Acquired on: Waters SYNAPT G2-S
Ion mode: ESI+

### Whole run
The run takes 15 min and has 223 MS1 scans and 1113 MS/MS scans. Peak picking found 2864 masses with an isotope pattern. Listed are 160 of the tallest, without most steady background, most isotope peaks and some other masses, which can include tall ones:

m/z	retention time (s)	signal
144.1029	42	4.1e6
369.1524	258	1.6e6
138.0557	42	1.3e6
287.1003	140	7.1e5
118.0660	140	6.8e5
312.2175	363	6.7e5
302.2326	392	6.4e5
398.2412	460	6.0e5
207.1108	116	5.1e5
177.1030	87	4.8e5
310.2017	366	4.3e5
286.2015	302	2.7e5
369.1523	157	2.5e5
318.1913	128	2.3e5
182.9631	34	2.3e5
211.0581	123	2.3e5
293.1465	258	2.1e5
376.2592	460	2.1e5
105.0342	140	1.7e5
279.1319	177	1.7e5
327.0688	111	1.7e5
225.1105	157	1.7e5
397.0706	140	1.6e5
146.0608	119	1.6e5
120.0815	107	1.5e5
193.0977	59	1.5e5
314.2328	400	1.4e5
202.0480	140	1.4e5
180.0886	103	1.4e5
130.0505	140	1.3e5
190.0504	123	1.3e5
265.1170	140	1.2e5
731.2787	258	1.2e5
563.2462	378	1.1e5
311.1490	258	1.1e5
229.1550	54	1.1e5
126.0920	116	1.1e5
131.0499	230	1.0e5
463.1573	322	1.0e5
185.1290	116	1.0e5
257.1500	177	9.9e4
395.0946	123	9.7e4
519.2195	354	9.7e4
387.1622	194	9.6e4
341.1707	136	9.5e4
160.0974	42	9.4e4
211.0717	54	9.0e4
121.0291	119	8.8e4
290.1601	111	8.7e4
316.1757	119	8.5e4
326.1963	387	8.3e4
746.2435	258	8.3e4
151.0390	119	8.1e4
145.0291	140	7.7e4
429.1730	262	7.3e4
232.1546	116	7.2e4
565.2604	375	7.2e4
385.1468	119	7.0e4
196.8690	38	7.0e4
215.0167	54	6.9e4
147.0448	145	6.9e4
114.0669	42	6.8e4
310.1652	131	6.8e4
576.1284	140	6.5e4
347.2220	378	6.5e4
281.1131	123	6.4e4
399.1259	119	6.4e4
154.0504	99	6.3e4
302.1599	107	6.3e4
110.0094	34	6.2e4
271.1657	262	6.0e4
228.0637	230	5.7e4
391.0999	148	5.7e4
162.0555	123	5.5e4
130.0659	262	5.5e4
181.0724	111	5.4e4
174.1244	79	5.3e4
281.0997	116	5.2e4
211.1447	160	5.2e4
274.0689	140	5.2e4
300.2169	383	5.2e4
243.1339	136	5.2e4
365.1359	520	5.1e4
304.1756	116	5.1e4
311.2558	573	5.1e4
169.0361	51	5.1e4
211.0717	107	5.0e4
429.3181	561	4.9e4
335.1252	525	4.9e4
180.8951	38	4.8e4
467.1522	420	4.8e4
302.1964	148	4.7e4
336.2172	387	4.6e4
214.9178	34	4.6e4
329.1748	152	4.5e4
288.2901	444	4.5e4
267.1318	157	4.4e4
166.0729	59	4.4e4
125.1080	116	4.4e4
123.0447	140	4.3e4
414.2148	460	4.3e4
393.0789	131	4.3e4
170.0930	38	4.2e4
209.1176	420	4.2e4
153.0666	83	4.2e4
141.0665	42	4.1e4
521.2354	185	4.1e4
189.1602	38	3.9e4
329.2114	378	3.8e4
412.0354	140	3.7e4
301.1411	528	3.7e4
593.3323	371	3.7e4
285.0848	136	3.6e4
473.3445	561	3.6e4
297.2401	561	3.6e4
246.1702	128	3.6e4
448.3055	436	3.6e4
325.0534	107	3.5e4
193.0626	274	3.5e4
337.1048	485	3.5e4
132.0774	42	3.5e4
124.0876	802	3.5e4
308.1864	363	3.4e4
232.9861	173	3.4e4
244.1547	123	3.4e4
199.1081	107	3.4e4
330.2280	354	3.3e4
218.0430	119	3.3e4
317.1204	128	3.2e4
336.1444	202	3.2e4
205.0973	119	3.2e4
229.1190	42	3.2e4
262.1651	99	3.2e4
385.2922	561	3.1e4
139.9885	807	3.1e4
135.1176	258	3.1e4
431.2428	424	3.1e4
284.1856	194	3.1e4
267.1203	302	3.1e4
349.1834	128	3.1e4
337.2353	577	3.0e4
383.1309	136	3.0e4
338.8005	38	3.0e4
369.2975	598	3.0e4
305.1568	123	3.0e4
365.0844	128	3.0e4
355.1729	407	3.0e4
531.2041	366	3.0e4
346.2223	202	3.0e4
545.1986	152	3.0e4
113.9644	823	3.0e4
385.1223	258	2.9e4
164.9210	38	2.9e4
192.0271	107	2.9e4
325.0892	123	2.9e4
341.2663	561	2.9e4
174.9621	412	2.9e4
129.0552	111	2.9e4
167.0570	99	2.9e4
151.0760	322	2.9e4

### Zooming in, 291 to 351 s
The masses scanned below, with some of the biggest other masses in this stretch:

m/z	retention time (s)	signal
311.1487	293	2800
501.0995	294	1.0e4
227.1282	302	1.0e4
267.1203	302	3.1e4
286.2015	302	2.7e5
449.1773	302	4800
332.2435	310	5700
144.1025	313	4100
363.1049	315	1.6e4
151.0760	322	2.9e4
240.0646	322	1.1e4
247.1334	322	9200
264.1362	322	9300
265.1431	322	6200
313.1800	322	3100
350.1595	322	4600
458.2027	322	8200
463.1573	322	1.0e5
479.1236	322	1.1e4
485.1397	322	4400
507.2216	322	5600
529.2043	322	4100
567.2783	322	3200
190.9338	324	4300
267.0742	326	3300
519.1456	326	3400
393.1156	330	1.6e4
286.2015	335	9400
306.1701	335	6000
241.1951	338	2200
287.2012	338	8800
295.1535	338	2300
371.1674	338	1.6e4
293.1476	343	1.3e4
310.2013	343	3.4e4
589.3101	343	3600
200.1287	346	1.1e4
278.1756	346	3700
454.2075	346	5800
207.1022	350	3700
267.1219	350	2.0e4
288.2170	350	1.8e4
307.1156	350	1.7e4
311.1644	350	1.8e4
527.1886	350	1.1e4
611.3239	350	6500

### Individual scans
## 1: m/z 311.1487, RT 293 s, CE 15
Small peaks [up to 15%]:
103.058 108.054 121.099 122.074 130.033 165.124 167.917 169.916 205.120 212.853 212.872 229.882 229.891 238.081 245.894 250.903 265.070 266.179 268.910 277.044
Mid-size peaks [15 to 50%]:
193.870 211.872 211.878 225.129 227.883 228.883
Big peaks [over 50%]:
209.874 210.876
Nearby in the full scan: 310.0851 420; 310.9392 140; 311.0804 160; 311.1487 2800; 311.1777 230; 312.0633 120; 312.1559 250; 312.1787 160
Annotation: Composition C16H23O6+; not identified further. This scan alone may not settle the call. Some main peaks are unassigned, so the spectrum may be mixed.

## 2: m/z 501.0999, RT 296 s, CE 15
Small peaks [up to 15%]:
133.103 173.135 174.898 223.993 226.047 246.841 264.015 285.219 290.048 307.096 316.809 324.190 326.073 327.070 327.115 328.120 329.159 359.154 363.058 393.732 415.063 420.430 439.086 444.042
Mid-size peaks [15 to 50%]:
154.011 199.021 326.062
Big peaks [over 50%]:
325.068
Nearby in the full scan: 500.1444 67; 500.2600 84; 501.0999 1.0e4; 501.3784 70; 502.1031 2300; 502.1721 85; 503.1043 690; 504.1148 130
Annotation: Ion formula probably C22H22NaO12+. Estimated probability 0.84.
Assigned peaks: 199.021 = C6H8NaO6+ | 325.068 = C16H14NaO6+ | 363.058 = C13H15O12+

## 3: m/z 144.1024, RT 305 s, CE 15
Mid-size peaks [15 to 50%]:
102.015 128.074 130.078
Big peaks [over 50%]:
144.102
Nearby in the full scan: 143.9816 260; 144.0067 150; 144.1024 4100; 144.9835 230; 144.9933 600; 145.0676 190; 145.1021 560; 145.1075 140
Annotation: Ion formula probably C7H14NO2+. This scan alone may not settle the call.

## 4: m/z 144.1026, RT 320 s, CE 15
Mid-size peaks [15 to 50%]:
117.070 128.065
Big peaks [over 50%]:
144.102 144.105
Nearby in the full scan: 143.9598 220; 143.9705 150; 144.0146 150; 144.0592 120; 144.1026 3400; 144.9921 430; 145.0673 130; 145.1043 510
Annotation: Ion formula probably C7H14NO2+. This scan alone may not settle the call.

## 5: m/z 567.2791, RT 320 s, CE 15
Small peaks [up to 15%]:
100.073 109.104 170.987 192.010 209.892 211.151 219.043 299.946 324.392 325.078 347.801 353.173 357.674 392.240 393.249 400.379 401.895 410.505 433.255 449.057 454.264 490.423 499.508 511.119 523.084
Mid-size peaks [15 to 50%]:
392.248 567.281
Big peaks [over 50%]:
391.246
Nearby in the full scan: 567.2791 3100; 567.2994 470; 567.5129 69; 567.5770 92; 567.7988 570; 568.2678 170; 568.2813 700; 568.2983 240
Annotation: Likely formula C27H44O11 ([M+Na]+, ion C27H44NaO11+). This scan alone may not settle the call. Estimated probability 0.84.
Assigned peaks: 391.246 = C21H36NaO5+ | 567.281 = C27H44NaO11+ precursor

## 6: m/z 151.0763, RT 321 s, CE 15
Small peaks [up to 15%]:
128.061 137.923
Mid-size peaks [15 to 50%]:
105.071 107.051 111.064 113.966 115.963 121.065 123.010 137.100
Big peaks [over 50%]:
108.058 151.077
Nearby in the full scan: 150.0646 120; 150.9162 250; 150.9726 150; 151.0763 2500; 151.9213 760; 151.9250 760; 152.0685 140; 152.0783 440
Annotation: Composition C9H11O2+; not identified further. This scan alone may not settle the call.

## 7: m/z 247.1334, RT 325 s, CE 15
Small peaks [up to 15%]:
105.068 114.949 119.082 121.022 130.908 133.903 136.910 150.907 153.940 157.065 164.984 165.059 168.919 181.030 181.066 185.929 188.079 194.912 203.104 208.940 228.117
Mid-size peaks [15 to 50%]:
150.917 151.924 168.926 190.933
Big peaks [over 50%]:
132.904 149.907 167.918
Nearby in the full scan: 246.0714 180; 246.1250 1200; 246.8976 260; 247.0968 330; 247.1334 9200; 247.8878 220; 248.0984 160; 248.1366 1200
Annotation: Ion formula probably C15H19O3+. This scan alone may not settle the call. Some main peaks are unassigned, so the spectrum may be mixed.

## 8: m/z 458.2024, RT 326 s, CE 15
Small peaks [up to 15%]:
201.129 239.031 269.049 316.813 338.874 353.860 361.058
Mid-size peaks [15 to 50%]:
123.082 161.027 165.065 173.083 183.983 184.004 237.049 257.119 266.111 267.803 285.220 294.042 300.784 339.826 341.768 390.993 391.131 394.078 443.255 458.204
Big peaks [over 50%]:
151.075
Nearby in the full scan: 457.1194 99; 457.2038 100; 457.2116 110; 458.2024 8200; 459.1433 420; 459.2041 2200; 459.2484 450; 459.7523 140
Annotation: Composition C21H32NO10+; not identified further. This scan alone may not settle the call. Some main peaks are unassigned, so the spectrum may be mixed.

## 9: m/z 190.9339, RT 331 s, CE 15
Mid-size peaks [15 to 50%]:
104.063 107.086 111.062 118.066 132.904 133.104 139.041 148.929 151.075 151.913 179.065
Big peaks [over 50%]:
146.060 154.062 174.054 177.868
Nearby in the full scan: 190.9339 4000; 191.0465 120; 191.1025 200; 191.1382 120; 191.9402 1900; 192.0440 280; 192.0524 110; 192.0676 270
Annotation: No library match. No confident formula.

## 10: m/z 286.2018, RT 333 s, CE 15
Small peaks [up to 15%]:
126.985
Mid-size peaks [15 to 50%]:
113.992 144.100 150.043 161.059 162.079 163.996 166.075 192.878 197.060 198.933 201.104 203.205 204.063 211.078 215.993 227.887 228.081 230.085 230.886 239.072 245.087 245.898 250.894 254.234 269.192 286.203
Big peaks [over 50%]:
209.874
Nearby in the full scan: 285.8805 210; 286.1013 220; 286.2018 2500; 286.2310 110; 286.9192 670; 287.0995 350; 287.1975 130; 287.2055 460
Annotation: Ion formula probably C15H28NO4+. This scan alone may not settle the call. Some main peaks are unassigned, so the spectrum may be mixed.

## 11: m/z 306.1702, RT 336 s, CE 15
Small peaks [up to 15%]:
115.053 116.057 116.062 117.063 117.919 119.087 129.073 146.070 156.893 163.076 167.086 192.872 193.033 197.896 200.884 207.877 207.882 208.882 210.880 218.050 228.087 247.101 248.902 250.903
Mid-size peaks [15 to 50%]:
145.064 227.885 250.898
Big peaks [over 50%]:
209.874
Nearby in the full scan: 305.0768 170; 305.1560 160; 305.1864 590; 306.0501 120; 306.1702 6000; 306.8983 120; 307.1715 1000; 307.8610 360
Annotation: Ion formula probably C17H24NO4+. This scan alone may not settle the call. Some main peaks are unassigned, so the spectrum may be mixed.

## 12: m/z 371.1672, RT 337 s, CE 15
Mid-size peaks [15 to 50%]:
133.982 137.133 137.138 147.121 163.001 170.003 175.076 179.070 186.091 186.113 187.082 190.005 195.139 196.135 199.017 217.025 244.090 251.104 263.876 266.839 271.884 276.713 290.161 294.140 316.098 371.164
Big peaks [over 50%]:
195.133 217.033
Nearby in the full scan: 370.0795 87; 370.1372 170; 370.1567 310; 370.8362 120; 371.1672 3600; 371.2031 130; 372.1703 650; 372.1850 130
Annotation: Ion formula probably C16H28NaO8+. This scan alone may not settle the call. Some main peaks are unassigned, so the spectrum may be mixed.

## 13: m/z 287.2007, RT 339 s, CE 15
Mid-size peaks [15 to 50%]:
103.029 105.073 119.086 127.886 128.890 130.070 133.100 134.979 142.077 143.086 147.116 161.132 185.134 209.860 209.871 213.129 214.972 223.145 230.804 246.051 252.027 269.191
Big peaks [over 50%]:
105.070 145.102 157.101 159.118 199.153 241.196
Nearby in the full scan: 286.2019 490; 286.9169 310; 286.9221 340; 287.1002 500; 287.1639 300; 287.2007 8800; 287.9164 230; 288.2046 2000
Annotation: Composition C19H27O2+; not identified further. Some main peaks are unassigned, so the spectrum may be mixed.

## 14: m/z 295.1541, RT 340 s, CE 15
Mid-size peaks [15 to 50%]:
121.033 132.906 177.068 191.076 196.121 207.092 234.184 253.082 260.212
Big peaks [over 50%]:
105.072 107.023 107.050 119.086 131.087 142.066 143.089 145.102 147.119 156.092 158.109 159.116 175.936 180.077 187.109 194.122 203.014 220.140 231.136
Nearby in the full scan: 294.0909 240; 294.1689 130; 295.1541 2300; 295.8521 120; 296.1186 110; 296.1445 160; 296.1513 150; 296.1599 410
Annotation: Ion formula probably C16H23O5+. Some main peaks are unassigned, so the spectrum may be mixed.

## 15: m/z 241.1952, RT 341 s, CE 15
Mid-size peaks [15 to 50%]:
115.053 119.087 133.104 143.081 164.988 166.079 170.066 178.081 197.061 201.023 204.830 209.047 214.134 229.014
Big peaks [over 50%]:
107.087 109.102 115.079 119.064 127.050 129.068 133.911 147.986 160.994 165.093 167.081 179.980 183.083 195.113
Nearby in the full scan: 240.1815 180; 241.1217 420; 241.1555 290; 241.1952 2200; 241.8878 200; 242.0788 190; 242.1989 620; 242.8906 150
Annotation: Composition C18H25+; not identified further. May be an in-source fragment. Some main peaks are unassigned, so the spectrum may be mixed. The spectrum may be mixed.

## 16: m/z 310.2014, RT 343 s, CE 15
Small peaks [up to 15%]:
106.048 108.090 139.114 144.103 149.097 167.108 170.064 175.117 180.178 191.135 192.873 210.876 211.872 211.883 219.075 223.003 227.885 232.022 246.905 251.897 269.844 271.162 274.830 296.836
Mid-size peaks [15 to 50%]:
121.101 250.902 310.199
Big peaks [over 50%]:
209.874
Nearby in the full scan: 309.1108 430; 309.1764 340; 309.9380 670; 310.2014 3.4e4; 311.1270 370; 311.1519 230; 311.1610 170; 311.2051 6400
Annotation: Ion formula probably C17H28NO4+. Some main peaks are unassigned, so the spectrum may be mixed.

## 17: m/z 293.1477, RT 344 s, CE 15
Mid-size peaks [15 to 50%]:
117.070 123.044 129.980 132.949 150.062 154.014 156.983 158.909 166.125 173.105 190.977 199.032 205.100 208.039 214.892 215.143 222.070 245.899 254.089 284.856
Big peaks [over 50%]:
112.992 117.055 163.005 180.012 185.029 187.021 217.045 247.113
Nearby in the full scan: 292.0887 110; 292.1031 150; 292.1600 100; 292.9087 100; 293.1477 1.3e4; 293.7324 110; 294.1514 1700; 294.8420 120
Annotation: Composition C13H22N2NaO4+; not identified further. This scan alone may not settle the call. Some main peaks are unassigned, so the spectrum may be mixed.

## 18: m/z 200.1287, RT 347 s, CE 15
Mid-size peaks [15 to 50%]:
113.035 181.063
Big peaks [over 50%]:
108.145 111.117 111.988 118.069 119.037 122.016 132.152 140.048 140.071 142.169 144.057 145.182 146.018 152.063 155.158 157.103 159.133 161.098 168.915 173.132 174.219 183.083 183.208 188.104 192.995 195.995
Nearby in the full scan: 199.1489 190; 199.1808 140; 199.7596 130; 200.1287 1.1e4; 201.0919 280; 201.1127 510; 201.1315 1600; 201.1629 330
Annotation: Ion formula probably C10H18NO3+. This scan alone may not settle the call. Some main peaks are unassigned, so the spectrum may be mixed.

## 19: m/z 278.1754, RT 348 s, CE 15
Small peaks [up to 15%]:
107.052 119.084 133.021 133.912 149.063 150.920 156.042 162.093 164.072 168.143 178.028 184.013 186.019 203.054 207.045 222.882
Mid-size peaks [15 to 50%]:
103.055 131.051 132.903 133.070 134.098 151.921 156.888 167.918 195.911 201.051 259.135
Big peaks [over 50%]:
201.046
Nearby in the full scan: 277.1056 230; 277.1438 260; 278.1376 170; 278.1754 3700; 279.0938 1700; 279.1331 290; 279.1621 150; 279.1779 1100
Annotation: Ion formula probably C16H24NO3+. Some main peaks are unassigned, so the spectrum may be mixed.

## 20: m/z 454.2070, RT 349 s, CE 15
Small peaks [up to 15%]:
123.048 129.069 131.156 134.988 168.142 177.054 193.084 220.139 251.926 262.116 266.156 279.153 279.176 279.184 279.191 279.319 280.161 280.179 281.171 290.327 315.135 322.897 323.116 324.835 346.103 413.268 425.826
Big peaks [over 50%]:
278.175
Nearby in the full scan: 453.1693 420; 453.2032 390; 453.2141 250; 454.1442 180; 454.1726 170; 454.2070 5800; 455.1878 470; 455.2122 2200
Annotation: Likely formula C22H31NO9 ([M+H]+, ion C22H32NO9+). This scan alone may not settle the call. Estimated probability 0.91.
Possible structures for C22H31NO9 [M+H]+ (probability): O=C(O)C1OC(Oc2cc(CCCCC(=O)N3CCCCC3)ccc2O)C(O)C(O)C1O (in silico) 0.09 | O=C(O)C1OC(Oc2ccc(CCCCC(=O)N3CCCCC3)cc2O)C(O)C(O)C1O (in silico) 0.07 | other 0.84
Assigned peaks: 278.175 = C16H24NO3+

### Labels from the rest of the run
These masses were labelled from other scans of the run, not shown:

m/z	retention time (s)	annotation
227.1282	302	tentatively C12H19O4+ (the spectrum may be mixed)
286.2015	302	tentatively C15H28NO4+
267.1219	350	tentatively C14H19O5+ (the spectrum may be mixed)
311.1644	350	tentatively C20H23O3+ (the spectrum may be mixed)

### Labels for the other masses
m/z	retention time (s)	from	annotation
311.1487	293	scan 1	probably C16H23O6+ (the spectrum may be mixed)
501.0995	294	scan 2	tentatively C22H22NaO12+
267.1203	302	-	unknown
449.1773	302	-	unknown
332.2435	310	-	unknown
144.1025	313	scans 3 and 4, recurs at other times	tentatively C7H14NO2+ (perhaps background, or a peak's tail)
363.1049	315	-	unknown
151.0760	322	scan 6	probably C9H11O2+
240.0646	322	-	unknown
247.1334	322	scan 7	tentatively C15H19O3+ (the spectrum may be mixed)
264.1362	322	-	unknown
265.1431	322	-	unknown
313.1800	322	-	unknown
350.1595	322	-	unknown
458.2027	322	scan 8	probably C21H32NO10+ (the spectrum may be mixed), which with 463.1573 and 485.1397 fits [M+NH4]+ of C21H28O10
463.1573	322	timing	probably [M+Na]+ of the molecule that gives 458.2027 (C21H28O10)
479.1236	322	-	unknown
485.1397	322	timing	probably [M+2Na-H]+ of the molecule that gives 458.2027 (C21H28O10)
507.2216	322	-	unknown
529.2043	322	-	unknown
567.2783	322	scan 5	probably C27H44O11 [M+Na]+
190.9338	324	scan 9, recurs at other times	unknown (perhaps background, or a peak's tail)
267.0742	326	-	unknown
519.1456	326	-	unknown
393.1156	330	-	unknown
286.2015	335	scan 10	tentatively C15H28NO4+ (the spectrum may be mixed)
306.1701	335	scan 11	tentatively C17H24NO4+ (the spectrum may be mixed)
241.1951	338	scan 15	probably C18H25+ (the spectrum may be mixed)
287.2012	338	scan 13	probably C19H27O2+ (the spectrum may be mixed)
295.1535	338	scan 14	tentatively C16H23O5+ (the spectrum may be mixed)
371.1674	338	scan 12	tentatively C16H28NaO8+ (the spectrum may be mixed)
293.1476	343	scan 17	probably C13H22N2NaO4+ (the spectrum may be mixed)
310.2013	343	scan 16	tentatively C17H28NO4+ (the spectrum may be mixed)
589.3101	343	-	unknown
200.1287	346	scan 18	tentatively C10H18NO3+ (the spectrum may be mixed)
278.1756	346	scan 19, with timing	C16H24NO3+, probably an in-source fragment of the molecule that gives 454.2075 (C22H31NO9)
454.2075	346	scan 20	probably C22H31NO9 [M+H]+
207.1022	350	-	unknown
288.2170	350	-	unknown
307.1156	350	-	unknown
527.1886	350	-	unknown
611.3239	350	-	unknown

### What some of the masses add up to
- At 322 s, 3 masses probably come from one molecule, C21H28O10: 458.2027 [M+NH4]+, 463.1573 [M+Na]+ and 485.1397 [M+2Na-H]+.
- At 346 s, 2 masses probably come from one molecule, C22H31NO9: 454.2075 [M+H]+ and 278.1756 fragment.